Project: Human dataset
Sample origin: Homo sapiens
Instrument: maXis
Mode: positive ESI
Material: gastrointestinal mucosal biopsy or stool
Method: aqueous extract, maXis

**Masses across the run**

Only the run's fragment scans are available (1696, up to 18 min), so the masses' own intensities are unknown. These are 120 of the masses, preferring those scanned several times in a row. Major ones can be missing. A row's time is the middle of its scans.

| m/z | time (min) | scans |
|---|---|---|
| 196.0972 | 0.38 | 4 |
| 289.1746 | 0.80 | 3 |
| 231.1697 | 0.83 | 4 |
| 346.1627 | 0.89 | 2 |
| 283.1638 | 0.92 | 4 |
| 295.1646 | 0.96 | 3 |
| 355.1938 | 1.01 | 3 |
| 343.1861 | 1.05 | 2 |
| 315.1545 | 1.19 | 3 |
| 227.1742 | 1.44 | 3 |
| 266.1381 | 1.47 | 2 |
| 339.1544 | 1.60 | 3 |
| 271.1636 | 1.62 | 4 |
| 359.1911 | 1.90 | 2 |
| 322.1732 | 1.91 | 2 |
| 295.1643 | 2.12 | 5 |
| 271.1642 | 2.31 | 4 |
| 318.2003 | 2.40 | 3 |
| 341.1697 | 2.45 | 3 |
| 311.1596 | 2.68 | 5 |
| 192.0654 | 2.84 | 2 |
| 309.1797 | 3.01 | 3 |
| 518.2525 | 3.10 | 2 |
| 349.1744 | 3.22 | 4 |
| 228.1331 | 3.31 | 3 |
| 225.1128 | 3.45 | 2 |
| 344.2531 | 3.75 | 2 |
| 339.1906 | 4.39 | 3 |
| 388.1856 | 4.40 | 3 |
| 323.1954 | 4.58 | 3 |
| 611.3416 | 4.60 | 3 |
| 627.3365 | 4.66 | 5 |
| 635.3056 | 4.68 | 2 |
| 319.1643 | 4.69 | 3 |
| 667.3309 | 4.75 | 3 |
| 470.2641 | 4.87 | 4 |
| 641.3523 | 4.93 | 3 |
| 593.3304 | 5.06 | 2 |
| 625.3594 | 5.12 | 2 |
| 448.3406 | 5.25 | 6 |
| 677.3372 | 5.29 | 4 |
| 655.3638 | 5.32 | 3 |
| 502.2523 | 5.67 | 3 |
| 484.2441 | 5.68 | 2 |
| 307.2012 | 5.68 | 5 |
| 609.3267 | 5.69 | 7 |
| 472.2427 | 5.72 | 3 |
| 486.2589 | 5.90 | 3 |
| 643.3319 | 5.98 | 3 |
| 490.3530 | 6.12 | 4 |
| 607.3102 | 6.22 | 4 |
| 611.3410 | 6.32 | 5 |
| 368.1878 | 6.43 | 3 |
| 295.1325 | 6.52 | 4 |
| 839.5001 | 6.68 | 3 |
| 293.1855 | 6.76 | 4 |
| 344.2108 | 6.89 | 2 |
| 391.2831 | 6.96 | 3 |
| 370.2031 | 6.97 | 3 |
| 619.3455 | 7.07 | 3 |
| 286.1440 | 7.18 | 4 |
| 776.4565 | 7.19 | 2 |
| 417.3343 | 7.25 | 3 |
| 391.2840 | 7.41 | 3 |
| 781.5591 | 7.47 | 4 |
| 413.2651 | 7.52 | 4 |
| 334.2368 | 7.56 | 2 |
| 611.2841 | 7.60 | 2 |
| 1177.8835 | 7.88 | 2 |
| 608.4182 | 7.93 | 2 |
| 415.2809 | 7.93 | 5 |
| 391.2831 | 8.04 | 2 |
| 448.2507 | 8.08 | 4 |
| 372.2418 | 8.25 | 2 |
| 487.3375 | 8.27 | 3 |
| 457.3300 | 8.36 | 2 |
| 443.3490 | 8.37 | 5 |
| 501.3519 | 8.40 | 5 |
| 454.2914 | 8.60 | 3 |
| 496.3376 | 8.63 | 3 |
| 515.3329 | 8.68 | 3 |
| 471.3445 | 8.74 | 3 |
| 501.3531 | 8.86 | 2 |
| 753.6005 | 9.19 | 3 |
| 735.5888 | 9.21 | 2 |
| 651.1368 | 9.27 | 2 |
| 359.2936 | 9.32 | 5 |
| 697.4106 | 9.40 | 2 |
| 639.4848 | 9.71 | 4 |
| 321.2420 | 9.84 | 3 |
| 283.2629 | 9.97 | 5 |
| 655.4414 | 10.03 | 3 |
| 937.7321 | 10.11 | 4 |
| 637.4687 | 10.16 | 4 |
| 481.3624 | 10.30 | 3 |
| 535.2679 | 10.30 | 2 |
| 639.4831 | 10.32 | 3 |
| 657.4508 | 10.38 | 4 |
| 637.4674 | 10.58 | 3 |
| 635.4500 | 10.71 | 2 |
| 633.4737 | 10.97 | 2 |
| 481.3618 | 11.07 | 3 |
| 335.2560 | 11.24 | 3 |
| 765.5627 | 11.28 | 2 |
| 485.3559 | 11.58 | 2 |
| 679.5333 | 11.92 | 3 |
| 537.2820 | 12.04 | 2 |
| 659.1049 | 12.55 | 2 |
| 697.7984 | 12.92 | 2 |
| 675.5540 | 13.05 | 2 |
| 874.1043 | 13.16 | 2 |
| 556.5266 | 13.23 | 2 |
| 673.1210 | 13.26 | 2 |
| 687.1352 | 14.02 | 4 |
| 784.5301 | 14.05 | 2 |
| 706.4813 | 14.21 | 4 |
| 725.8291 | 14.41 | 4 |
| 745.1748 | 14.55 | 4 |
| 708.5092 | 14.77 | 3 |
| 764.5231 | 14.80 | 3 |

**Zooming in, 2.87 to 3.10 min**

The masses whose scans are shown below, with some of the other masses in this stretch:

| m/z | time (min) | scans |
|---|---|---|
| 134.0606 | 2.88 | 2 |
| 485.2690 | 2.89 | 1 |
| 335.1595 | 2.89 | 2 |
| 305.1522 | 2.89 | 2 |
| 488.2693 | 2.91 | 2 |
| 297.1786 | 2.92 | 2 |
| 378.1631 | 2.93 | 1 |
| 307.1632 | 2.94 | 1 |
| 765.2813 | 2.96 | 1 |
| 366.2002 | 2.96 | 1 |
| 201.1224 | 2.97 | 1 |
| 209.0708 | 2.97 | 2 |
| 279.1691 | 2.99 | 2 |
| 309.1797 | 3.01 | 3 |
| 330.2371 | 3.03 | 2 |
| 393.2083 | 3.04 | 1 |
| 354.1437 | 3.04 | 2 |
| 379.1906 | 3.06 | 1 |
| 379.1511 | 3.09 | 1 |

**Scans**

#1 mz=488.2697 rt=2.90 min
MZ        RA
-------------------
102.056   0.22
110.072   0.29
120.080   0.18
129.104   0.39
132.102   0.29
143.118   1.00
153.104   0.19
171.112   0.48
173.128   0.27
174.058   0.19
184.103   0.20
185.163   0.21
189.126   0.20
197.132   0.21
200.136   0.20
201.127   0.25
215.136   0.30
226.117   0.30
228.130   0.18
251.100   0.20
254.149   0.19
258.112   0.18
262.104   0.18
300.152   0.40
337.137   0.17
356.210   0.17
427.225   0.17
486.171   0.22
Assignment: Likely formula C21H37N5O8 ([M+H]+, ion C21H38N5O8+). This scan alone may not settle the call.
Fragment ions:
102.056 C4H8NO2+
120.080 C8H10N+
132.102 C6H14NO2+
143.118 C7H15N2O+
171.112 C8H15N2O2+
173.128 C8H17N2O2+
189.126 C11H15N3+•
197.132 C15H17+
201.127 C14H17O+
226.117 C10H16N3O3+
228.130 C5H18N5O5+
254.149 C12H20N3O3+
258.112 C15H16NO3+
262.104 C9H16N3O6+
356.210 C19H26N5O2+

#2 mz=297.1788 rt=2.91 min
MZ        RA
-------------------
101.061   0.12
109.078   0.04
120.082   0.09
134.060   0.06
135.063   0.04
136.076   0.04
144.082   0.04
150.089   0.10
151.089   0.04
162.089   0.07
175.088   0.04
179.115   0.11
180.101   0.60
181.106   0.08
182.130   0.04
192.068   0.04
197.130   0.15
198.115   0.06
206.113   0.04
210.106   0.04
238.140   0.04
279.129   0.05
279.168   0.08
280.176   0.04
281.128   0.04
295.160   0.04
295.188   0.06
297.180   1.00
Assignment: Likely formula C15H24N2O4 ([M+H]+, ion C15H25N2O4+). This scan alone may not settle the call.
Fragment ions:
120.082 C8H10N+
134.060 C8H8NO+
136.076 C8H10NO+
144.082 C10H10N+
180.101 C10H14NO2+
198.115 C13H14N2+•
297.180 C15H25N2O4+ precursor

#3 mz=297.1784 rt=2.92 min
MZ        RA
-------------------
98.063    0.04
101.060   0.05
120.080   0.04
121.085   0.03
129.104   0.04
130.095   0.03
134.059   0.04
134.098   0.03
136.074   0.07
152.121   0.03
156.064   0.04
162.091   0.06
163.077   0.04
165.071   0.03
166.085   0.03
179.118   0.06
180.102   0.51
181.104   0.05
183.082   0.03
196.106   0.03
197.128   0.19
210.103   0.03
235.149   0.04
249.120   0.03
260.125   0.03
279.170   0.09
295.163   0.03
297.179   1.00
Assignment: Best ion formula, uncertain: C15H25N2O4+.
Fragment ions:
101.060 C5H9O2+
120.080 C8H10N+
121.085 C5H13O3+
134.059 C8H8NO+
162.091 C10H12NO+
165.071 C13H9+
166.085 C9H12NO2+
179.118 C10H15N2O+
180.102 C10H14NO2+
197.128 C10H17N2O2+
279.170 C15H23N2O3+ loss of H2O
297.179 C15H25N2O4+ precursor

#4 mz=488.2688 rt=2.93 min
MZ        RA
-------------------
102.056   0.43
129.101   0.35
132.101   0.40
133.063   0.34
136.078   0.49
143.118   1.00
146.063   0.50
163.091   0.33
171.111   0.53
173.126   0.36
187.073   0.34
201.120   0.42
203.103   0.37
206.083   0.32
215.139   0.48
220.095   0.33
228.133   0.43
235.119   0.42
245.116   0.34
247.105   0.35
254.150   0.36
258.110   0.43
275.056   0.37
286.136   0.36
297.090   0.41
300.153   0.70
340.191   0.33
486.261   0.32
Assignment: Likely formula C21H37N5O8 ([M+H]+, ion C21H38N5O8+). This scan alone may not settle the call.
Fragment ions:
102.056 C4H8NO2+
132.101 C6H14NO2+
133.063 C7H7N3+•
143.118 C7H15N2O+
187.073 C10H9N3O+•
203.103 C8H15N2O4+
206.083 C14H10N2+•
215.139 C10H19N2O3+
228.133 C10H18N3O3+
235.119 C11H15N4O2+
245.116 C15H17O3+
254.150 C12H20N3O3+
286.136 C7H20N5O7+

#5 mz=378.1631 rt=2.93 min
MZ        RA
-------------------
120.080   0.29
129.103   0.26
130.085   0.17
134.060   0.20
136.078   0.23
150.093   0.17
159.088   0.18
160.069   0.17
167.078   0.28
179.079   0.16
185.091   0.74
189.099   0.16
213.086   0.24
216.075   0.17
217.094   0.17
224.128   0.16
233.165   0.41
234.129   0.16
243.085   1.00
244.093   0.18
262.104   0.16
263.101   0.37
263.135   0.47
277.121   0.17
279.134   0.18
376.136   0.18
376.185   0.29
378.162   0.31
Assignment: Best ion formula, uncertain: C18H24N3O6+. This scan alone may not settle the call.
Fragment ions:
120.080 C8H10N+
129.103 C6H13N2O+
130.085 C6H12NO2+
134.060 C8H8NO+
185.091 C8H13N2O3+
213.086 C9H13N2O4+
216.075 C11H10N3O2+
224.128 C12H18NO3+
233.165 C14H21N2O+
234.129 C17H16N+
243.085 C11H15O6+
244.093 C9H14N3O5+
262.104 C9H16N3O6+
263.101 C13H15N2O4+
277.121 C17H15N3O+•
279.134 C14H19N2O4+ loss of C4H5NO2
378.162 C18H24N3O6+ precursor

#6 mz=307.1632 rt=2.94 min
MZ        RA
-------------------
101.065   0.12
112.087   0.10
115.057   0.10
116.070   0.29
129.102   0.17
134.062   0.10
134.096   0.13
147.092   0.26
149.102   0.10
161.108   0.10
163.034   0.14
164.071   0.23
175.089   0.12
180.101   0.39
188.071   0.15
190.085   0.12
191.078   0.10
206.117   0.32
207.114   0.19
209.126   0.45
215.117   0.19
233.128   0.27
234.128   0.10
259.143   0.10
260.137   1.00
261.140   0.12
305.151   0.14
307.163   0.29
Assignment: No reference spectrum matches. Formula: undetermined. Low-mass fragments fit 134.096 C9H12N+, 116.070 C5H10NO2+.

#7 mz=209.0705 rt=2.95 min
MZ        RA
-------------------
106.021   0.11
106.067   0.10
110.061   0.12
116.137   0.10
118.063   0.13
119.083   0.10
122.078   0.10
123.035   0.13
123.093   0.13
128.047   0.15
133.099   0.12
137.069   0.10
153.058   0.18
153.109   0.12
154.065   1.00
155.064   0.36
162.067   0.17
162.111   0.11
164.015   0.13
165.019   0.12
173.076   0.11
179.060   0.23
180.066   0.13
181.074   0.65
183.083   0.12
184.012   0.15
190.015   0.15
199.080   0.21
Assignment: Composition C13H9N2O+; not identified further. This scan alone may not settle the call. Much of the strong signal is not assigned to this ion.

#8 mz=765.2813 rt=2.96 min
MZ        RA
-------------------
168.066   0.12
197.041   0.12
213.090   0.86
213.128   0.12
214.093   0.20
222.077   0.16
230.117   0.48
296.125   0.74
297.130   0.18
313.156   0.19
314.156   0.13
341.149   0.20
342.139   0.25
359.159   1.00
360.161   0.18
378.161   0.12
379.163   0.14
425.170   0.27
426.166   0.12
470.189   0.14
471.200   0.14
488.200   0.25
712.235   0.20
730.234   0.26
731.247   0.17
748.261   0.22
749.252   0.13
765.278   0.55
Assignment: [M+H]+ of C34H44N4O16; a weak lead is NCc1cc(COc2ccc(CCNC(=O)CCC(NC(=O)CCC(NC(=O)C(O)CC(C(=O)O)C(CCC(=O)O)C(=O)O)C(=O)O)C(=O)O)cc2)co1 or something close to it.
Possible structures for C34H44N4O16 [M+H]+ (probability):
NCc1cc(COc2ccc(CCNC(=O)CCC(NC(=O)CCC(NC(=O)C(O)CC(C(=O)O)C(CCC(=O)O)C(=O)O)C(=O)O)C(=O)O)cc2)co1 (0.12)
not listed (0.88)
Fragment ions:
168.066 C8H10NO3+
197.041 C4H9N2O7+
213.090 C14H13O2+
213.128 C15H17O+
222.077 C11H12NO4+
230.117 C14H16NO2+
314.156 C10H24N3O8+
341.149 C19H21N2O4+
342.139 C12H24NO10+
359.159 C19H23N2O5+
426.166 C22H24N3O6+
471.200 C26H31O8+
488.200 C24H30N3O8+
712.235 C34H38N3O14+ loss of 2 H2O + NH3
749.252 C33H41N4O16+ loss of CH4
765.278 C34H45N4O16+ precursor

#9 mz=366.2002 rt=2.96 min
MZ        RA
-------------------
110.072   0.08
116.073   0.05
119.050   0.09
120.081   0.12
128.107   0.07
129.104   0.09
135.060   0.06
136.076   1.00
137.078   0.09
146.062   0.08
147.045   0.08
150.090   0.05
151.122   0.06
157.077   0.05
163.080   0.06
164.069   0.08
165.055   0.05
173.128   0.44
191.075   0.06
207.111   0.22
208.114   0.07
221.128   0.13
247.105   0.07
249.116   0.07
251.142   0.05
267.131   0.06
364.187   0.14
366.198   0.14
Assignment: Likely formula C18H27N3O5 ([M+H]+, ion C18H28N3O5+).
Possible structures for C18H27N3O5 [M+H]+ (probability):
Tyr-Ala-Leu, CC(C)CC(NC(=O)C(C)NC(=O)C(N)Cc1ccc(O)cc1)C(=O)O (0.21)
Ala-Tyr-Leu, CC(C)CC(NC(=O)C(Cc1ccc(O)cc1)NC(=O)C(C)N)C(=O)O (0.08)
Tyr-Ala-Ile, CCC(C)C(NC(=O)C(C)NC(=O)C(N)Cc1ccc(O)cc1)C(=O)O (0.04)
Ala-Tyr-Ile, CCC(C)C(NC(=O)C(Cc1ccc(O)cc1)NC(=O)C(C)N)C(=O)O (0.04)
not listed (0.63)
Fragment ions:
110.072 C5H8N3+
120.081 C8H10N+
128.107 C7H14NO+
136.076 C8H10NO+
150.090 C9H12NO+
151.122 C9H15N2+
157.077 C10H9N2+
165.055 C9H9O3+
173.128 C8H17N2O2+
207.111 C11H15N2O2+
221.128 C12H17N2O2+
366.198 C18H28N3O5+ precursor

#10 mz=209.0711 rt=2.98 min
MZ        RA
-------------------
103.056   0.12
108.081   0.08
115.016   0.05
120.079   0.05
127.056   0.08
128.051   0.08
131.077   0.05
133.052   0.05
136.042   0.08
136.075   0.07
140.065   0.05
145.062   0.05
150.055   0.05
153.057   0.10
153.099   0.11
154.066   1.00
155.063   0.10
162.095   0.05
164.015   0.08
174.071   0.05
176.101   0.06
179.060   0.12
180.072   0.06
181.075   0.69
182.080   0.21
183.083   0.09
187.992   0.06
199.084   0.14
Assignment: Composition C13H9N2O+; not identified further. This scan alone may not settle the call.
Fragment ions:
154.066 C11H8N+ loss of C2HNO
179.060 C12H7N2+ loss of CH2O
181.075 C12H9N2+ loss of CO

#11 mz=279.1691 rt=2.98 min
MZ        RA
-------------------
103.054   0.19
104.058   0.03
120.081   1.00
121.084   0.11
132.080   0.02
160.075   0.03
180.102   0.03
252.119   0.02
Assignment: Elutes with scan 2, and together they fit one molecule, C15H24N2O4, as [M+H]+ there and [M+H-H2O]+ here. The ion is then C15H23N2O3+.
Fragment ions:
103.054 C8H7+
120.081 C8H10N+

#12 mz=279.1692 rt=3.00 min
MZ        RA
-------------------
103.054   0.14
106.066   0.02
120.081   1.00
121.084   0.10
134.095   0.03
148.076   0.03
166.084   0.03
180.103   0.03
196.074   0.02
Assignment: Comes out with scan 2, and together they fit one molecule, C15H24N2O4, as [M+H]+ there and [M+H-H2O]+ here. From this scan alone: [M+H]+ of C15H22N2O3; a weak lead is 2-[[(2S)-2-amino-3-phenylpropanoyl]amino]hexanoic acid, CCCCC(NC(=O)C(N)Cc1ccccc1)C(=O)O or something close to it. Class: Carboxylic acids and derivatives.
Fragment ions:
103.054 C8H7+
120.081 C8H10N+

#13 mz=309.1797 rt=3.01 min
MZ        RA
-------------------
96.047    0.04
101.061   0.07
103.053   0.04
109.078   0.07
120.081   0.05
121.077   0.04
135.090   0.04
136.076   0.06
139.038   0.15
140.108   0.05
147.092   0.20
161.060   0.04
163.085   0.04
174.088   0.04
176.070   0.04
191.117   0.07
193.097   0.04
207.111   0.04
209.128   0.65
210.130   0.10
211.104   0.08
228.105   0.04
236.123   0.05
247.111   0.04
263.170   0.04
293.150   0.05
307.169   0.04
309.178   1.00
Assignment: Best ion formula, uncertain: C16H25N2O4+.
Fragment ions:
101.061 C5H9O2+
120.081 C8H10N+
135.090 C8H11N2+
136.076 C8H10NO+
139.038 C7H7O3+
147.092 C9H11N2+
161.060 C10H9O2+
163.085 C9H11N2O+
176.070 C10H10NO2+
191.117 C11H15N2O+
193.097 C10H13N2O2+
209.128 C11H17N2O2+
293.150 C15H21N2O4+ loss of CH4
309.178 C16H25N2O4+ precursor

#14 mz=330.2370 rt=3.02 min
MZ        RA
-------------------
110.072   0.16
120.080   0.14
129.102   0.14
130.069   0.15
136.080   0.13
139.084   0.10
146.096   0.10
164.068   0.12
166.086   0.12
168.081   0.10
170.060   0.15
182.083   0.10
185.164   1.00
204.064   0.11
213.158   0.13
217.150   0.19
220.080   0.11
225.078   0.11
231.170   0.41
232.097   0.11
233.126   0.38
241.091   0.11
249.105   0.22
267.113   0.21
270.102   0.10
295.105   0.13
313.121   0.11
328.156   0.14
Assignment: Best ion formula, uncertain: C16H32N3O4+.

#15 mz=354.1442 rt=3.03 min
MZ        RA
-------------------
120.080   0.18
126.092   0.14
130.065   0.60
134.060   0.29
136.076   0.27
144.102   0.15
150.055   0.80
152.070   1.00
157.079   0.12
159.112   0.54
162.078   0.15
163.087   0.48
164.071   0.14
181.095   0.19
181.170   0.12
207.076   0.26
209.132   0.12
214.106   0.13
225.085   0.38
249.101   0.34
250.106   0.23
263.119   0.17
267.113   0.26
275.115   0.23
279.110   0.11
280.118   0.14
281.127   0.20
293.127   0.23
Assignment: Likely metal adduct ion.

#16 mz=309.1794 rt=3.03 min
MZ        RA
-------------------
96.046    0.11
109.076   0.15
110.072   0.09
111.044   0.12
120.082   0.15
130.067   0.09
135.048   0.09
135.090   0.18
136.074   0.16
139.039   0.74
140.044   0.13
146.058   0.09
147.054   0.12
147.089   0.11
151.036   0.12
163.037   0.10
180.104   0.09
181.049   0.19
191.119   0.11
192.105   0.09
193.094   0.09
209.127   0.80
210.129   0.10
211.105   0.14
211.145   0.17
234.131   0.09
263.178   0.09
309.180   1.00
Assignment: Best ion formula, uncertain: C16H25N2O4+.
Possible structures for C16H24N2O4 [M+H]+ (probability):
CCOC(=O)C(Cc1ccc(N)cc1)NC(=O)OC(C)(C)C (0.21)
COCC(NC(=O)OC(C)(C)C)C(=O)NCc1ccccc1 (0.07)
not listed (0.72)
Fragment ions:
109.076 C6H9N2+
111.044 C6H7O2+
139.039 C7H7O3+
181.049 C9H9O4+
191.119 C11H15N2O+
209.127 C11H17N2O2+
211.145 C11H19N2O2+ loss of C5H6O2
309.180 C16H25N2O4+ precursor

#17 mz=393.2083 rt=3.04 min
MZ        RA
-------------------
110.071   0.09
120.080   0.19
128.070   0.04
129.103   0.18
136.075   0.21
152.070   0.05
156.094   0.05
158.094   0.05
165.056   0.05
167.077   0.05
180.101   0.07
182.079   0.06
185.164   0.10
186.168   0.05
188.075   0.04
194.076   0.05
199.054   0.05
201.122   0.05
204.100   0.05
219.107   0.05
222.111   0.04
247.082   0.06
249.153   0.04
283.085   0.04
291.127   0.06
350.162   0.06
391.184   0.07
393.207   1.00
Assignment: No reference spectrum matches. Ranked ion formulas (unconfirmed): C14H29N6O7+ 0.08. Low-mass fragments fit 129.103 C6H13N2O+, 120.080 C8H10N+. Often a marker: 120.080 (phenylalanine immonium); isomers are possible.

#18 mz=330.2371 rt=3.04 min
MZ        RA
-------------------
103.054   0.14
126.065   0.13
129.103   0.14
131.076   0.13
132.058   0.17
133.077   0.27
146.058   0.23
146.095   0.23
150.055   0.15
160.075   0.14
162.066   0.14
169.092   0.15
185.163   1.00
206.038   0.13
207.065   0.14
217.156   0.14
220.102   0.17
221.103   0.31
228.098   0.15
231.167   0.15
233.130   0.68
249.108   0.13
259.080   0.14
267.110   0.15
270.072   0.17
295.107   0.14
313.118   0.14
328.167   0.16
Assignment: Best ion formula, uncertain: C16H32N3O4+. This scan alone may not settle the call. Much of the strong signal is not assigned to this ion.

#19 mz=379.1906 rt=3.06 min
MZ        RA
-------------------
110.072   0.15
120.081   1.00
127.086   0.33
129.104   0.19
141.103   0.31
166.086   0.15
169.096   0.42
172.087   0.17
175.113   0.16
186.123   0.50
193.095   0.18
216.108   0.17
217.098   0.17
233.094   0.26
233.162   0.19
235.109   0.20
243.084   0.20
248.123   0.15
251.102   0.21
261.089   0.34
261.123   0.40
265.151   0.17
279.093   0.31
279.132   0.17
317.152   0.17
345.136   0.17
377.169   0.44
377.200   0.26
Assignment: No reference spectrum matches. Formula: undetermined. Low-mass fragments fit 141.103 C7H13N2O+, 120.081 C8H10N+. Often a marker: 120.081 (phenylalanine immonium); isomers are possible.

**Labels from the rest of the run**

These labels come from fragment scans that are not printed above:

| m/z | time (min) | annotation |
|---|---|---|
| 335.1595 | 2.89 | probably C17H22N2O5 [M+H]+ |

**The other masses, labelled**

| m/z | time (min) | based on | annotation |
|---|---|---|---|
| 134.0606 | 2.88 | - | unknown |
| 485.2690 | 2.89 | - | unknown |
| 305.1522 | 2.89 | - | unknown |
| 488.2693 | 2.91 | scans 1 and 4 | probably C21H37N5O8 [M+H]+ |
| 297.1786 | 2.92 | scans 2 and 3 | probably C15H24N2O4 [M+H]+ |
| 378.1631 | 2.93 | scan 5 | tentatively C18H24N3O6+ |
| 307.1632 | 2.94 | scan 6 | unknown |
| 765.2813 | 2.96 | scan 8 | tentatively NCc1cc(COc2ccc(CCNC(=O)CCC(NC(=O)CCC(NC(=O)C(O)CC(C(=O)O)C(CCC(=O)O)C(=O)O)C(=O)O)C(=O)O)cc2)co1 or an isomer, C34H44N4O16 [M+H]+ |
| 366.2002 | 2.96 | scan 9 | probably C18H27N3O5 [M+H]+ |
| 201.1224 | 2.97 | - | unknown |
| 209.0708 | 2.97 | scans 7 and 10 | probably C13H9N2O+ (the spectrum may be mixed) |
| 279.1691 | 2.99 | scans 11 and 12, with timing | tentatively 2-[[(2S)-2-amino-3-phenylpropanoyl]amino]hexanoic acid or an isomer, C15H22N2O3 [M+H]+, though it may just be [M+H-H2O]+ of the molecule that gives 297.1786 (C15H24N2O4) |
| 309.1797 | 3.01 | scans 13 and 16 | tentatively C16H25N2O4+ |
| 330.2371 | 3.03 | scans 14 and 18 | tentatively C16H32N3O4+ |
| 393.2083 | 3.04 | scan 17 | unknown |
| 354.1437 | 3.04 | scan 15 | probably a metal adduct ion |
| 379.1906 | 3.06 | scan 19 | unknown |
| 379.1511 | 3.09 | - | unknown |